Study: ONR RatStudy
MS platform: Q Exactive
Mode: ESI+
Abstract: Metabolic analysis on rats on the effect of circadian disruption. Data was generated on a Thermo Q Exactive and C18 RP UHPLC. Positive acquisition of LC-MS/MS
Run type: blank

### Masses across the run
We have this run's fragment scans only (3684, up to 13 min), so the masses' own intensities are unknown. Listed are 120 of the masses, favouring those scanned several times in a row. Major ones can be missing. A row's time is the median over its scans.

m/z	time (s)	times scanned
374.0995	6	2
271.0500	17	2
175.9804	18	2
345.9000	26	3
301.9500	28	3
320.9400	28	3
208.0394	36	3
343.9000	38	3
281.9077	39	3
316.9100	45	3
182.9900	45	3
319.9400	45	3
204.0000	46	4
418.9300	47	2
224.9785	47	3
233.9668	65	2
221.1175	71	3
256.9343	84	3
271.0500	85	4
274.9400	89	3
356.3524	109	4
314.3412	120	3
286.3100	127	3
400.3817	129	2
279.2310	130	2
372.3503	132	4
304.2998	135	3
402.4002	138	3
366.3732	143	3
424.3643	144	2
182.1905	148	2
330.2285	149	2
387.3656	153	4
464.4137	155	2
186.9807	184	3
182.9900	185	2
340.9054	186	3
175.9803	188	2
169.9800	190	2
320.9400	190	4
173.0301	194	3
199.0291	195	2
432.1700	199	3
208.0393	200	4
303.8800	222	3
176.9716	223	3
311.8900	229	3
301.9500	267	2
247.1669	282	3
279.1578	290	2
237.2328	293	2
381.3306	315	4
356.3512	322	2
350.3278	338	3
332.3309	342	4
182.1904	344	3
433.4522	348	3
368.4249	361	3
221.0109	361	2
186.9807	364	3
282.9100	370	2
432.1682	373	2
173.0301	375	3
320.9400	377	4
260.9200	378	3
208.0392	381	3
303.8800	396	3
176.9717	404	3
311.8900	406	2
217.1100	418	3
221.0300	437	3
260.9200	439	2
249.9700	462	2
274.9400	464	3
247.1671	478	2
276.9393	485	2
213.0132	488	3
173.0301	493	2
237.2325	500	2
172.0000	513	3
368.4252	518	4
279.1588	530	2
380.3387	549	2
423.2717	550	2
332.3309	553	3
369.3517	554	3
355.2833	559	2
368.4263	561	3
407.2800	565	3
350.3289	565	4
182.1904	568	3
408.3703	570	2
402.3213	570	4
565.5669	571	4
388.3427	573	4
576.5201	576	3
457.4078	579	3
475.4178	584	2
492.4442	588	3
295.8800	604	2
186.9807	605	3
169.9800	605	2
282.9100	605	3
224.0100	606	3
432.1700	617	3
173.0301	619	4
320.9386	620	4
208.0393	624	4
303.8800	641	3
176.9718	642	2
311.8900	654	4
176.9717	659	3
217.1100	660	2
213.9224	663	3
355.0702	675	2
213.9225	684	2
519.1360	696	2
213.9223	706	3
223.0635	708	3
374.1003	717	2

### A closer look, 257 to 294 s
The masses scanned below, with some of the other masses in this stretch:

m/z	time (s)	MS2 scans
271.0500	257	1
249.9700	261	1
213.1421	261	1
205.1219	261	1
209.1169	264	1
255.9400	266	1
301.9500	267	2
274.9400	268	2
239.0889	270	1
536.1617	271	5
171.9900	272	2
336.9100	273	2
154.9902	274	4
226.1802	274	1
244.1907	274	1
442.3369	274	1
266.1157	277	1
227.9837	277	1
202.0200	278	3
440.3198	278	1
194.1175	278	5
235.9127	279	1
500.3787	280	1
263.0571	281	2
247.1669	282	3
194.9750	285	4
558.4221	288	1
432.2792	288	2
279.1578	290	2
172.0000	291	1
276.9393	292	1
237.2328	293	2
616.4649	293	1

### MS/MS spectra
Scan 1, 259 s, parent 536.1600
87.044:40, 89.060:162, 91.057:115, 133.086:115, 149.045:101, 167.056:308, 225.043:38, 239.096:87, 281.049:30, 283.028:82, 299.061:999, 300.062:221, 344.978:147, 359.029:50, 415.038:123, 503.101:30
Reads as siloxane background ion. (p = 0.95)

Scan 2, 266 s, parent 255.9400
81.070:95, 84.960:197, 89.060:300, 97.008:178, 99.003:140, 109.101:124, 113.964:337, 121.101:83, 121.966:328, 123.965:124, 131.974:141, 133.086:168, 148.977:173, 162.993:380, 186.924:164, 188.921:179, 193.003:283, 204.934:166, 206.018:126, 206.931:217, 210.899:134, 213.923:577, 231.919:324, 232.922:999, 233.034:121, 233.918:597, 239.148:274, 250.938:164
Reads as inorganic or metal-containing ion. (p = 0.80)

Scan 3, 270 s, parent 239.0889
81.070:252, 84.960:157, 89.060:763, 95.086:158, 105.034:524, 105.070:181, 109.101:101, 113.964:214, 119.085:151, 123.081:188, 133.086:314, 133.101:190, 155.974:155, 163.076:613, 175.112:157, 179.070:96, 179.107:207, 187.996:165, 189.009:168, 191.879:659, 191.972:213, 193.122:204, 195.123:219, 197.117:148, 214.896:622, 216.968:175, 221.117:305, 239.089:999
Best ion formula, uncertain: C10H16NaO5+. This spectrum alone may not be enough to confirm it.

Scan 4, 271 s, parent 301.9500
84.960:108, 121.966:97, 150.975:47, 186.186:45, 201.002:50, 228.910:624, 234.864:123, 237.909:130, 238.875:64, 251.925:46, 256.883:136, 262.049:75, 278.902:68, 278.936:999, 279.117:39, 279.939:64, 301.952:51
Reads as inorganic or metal-containing ion. (p = 0.80)

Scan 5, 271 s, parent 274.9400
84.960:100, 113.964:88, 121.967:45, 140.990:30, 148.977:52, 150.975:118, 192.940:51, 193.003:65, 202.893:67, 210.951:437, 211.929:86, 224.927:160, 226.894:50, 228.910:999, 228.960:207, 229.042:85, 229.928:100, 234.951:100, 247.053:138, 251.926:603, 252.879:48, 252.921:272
Reads as inorganic or metal-containing ion. (p = 0.80)

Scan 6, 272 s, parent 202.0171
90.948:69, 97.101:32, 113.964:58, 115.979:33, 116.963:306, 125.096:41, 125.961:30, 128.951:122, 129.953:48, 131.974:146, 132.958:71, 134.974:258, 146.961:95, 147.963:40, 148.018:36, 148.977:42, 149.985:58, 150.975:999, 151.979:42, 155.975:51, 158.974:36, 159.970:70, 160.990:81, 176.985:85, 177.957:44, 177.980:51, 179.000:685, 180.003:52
Reads as inorganic or metal-containing ion. (p = 0.80)

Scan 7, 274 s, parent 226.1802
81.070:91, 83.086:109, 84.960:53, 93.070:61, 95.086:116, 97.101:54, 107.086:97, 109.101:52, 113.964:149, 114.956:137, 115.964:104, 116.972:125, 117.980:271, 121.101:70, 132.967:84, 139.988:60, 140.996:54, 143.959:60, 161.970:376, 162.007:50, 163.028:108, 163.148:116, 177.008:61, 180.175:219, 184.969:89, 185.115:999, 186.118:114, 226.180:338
Ion formula C13H24NO2+; adduct and structure open. This ion alone may not settle the call. Some main peaks are unassigned, so the spectrum may be mixed.

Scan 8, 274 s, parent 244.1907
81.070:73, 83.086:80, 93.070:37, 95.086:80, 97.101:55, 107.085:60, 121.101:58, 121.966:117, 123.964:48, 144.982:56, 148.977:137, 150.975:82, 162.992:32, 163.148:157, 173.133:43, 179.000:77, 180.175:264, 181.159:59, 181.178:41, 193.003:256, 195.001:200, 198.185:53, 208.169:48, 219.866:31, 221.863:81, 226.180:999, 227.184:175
Tentative: N-Undecanoylglycine (C13H25NO3, [M+H]+), C(=O)(O)CNC(=O)CCCCCCCCCC, or a close isomer. Chain, branch and double-bond positions are not determined.
Peak assignments: m/z 226.180 C13H24NO2+ loss of H2O | m/z 198.185 C12H24NO+ loss of CH2O2 | m/z 181.159 C12H21O+ loss of CH5NO2 | m/z 180.175 C12H22N+ loss of CH2O2 + H2O | m/z 173.133 C13H17+ | m/z 163.148 C12H19+ | m/z 121.101 C9H13+ | m/z 107.085 C8H11+ | m/z 97.101 C7H13+ loss of C6H13NO3 | m/z 95.086 C7H11+ loss of C6H15NO3 | m/z 83.086 C6H11+ loss of C7H15NO3 | m/z 81.070 C6H9+ loss of C7H17NO3

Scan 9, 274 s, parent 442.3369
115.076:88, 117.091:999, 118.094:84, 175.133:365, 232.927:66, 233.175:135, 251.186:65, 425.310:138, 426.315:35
[M+NH4]+ of C21H44O8, probably PPG (7), CC(O)COC(C)COC(C)COC(C)COC(C)COC(C)COC(C)CO. (p = 0.75).
Chance of each structure for C21H44O8 [M+NH4]+: PPG (7), CC(O)COC(C)COC(C)COC(C)COC(C)COC(C)COC(C)CO: 75% | CC(O)COCC(C)OCC(C)OCC(C)OCC(C)OCC(C)OCC(C)O: 4% | something else: 21%
Peak assignments: m/z 425.310 C21H45O8+ loss of NH3 | m/z 251.186 C12H27O5+ loss of C9H21NO3 | m/z 233.175 C12H25O4+ | m/z 175.133 C9H19O3+ | m/z 117.091 C6H13O2+ | m/z 115.076 C6H11O2+

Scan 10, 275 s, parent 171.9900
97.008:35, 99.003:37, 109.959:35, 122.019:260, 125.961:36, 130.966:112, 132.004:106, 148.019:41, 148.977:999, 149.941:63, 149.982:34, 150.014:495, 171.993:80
Likely iron adduct ion: FeC2H9N2O2Na+. (p = 0.91)

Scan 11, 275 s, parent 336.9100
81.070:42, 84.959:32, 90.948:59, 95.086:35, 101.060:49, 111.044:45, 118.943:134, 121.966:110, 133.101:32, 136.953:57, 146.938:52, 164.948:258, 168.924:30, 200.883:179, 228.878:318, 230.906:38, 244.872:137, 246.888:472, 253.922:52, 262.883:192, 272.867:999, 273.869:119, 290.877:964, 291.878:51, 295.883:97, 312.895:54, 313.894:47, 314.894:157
Reads as inorganic or metal-containing ion. (p = 0.80)

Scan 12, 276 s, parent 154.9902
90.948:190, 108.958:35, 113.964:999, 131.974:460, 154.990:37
Reads as inorganic or metal-containing ion. (p = 0.80)

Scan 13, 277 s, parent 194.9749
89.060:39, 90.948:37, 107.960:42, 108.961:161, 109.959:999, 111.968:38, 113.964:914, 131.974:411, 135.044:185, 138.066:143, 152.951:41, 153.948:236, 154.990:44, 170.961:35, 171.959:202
Reads as inorganic or metal-containing ion. (p = 0.80)

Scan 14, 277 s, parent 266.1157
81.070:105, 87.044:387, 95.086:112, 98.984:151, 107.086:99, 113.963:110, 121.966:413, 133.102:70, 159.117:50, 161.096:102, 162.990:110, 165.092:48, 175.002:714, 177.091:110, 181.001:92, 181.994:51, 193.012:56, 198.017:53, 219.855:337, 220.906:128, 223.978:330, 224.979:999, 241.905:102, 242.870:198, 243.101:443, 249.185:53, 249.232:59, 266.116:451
Not annotated.

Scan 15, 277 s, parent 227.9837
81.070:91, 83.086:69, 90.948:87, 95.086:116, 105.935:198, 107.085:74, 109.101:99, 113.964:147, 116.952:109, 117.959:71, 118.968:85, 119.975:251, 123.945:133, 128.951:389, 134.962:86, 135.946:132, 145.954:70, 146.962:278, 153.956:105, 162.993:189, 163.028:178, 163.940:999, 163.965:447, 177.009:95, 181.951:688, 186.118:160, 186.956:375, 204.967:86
Reads as inorganic or metal-containing ion. (p = 0.80)

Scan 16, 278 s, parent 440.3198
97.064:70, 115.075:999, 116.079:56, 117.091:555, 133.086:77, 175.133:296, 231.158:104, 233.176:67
C21H46NO8+; most likely C21H42O8 as [M+NH4]+. No structure assigned. (p = 0.97).
Chance of each structure for C21H42O8 [M+NH4]+: CC(O)COC(C)COC(C)COC(C)COC(C)COC(C)COCC1CO1 (in silico): 13% | something else: 87%
Peak assignments: m/z 233.176 C12H25O4+ | m/z 231.158 C12H23O4+ | m/z 175.133 C9H19O3+ | m/z 133.086 C6H13O3+ | m/z 117.091 C6H13O2+ | m/z 115.075 C6H11O2+ | m/z 97.064 C6H9O+

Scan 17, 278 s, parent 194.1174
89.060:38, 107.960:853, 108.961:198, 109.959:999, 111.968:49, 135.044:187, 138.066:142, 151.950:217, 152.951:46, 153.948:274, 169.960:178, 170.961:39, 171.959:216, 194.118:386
Best ion formula, uncertain: C11H16NO2+. This spectrum alone may not be enough to confirm it. Some main peaks are unassigned, so the spectrum may be mixed.

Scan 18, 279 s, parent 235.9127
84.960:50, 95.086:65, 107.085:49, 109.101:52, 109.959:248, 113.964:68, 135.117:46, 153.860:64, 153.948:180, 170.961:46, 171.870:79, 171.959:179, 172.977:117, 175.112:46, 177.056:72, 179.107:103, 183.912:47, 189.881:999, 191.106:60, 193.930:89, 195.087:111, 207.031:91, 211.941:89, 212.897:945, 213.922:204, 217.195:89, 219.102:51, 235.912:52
Reads as inorganic or metal-containing ion. (p = 0.80)

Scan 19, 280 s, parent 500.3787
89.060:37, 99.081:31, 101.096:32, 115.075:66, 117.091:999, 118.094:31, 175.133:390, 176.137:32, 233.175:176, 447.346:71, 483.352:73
[M+NH4]+ of C24H50O9: PPG (8), CC(O)COC(C)COC(C)COC(C)COC(C)COC(C)COC(C)COC(C)CO, or an isomer much like it. (p = 0.94).
Chance of each structure for C24H50O9 [M+NH4]+: PPG (8), CC(O)COC(C)COC(C)COC(C)COC(C)COC(C)COC(C)COC(C)CO: 38% | OCCCOCCCOCCCOCCCOCCCOCCCOCCCOCCCO: 5% | CC(O)COC(C)COC(C)COC(C)COCC(C)OCC(C)OCC(C)OCC(C)O: 4% | something else: 53%
Peak assignments: m/z 483.352 C24H51O9+ loss of NH3 | m/z 233.175 C12H25O4+ | m/z 175.133 C9H19O3+ | m/z 117.091 C6H13O2+ | m/z 115.075 C6H11O2+

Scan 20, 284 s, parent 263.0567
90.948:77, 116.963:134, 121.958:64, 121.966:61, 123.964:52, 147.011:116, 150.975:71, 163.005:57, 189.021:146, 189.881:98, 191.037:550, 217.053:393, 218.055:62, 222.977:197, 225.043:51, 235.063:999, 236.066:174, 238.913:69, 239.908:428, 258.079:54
Precursor loses CO to 235.063, CH2O2 to 217.053.

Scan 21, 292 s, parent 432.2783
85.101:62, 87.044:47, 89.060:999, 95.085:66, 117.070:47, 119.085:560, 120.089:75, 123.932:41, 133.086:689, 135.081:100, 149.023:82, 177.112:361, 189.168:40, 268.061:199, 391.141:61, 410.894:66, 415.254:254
[M+NH4]+ of C18H38O10: Nonaethylene glycol, OCCOCCOCCOCCOCCOCCOCCOCCOCCO, or an isomer much like it. (p = 0.91). Class: Organooxygen compounds.
Chance of each structure for C18H38O10 [M+NH4]+: Nonaethylene glycol, OCCOCCOCCOCCOCCOCCOCCOCCOCCO: 45% | something else: 55%
Peak assignments: m/z 415.254 C18H39O10+ loss of NH3 | m/z 177.112 C8H17O4+ | m/z 149.023 C8H5O3+ | m/z 135.081 C9H11O+ | m/z 133.086 C6H13O3+ | m/z 119.085 C9H11+ | m/z 117.070 C9H9+ | m/z 95.085 C7H11+ | m/z 89.060 C4H9O2+ | m/z 87.044 C4H7O2+ | m/z 85.101 C6H13+

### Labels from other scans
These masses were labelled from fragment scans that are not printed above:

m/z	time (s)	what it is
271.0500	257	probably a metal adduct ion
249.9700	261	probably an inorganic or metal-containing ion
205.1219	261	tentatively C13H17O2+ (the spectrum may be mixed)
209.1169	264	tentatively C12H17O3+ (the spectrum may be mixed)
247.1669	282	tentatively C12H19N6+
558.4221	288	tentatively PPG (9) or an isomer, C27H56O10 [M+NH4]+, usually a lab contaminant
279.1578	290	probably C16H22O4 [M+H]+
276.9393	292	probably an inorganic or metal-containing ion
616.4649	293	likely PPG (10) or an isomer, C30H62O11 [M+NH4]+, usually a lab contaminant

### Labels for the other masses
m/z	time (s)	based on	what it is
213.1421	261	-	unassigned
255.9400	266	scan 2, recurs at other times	probably an inorganic or metal-containing ion (perhaps background, or a peak's tail)
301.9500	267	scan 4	probably an inorganic or metal-containing ion
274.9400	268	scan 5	probably an inorganic or metal-containing ion
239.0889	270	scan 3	tentatively C10H16NaO5+
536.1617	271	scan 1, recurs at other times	probably a siloxane background ion (perhaps background, or a peak's tail)
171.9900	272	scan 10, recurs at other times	probably an iron adduct ion (perhaps background, or a peak's tail)
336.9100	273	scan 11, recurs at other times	probably an inorganic or metal-containing ion (perhaps background, or a peak's tail)
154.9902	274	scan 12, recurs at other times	probably an inorganic or metal-containing ion (perhaps background, or a peak's tail)
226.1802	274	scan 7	probably C13H24NO2+ (the spectrum may be mixed)
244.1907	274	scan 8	tentatively N-Undecanoylglycine or an isomer, C13H25NO3 [M+H]+
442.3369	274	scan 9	likely PPG (7), C21H44O8 [M+NH4]+, usually a lab contaminant
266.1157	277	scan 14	unassigned
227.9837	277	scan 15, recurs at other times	probably an inorganic or metal-containing ion (perhaps background, or a peak's tail)
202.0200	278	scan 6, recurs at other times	probably an inorganic or metal-containing ion (perhaps background, or a peak's tail)
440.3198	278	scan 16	probably C21H42O8 [M+NH4]+
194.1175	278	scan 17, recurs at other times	tentatively C11H16NO2+ (the spectrum may be mixed) (perhaps background, or a peak's tail)
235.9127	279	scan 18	probably an inorganic or metal-containing ion
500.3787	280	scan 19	PPG (8) or an isomer, C24H50O9 [M+NH4]+, usually a lab contaminant
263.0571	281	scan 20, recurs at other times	unassigned (perhaps background, or a peak's tail)
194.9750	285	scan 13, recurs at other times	probably an inorganic or metal-containing ion (perhaps background, or a peak's tail)
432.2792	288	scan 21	Nonaethylene glycol or an isomer, C18H38O10 [M+NH4]+, usually a lab contaminant
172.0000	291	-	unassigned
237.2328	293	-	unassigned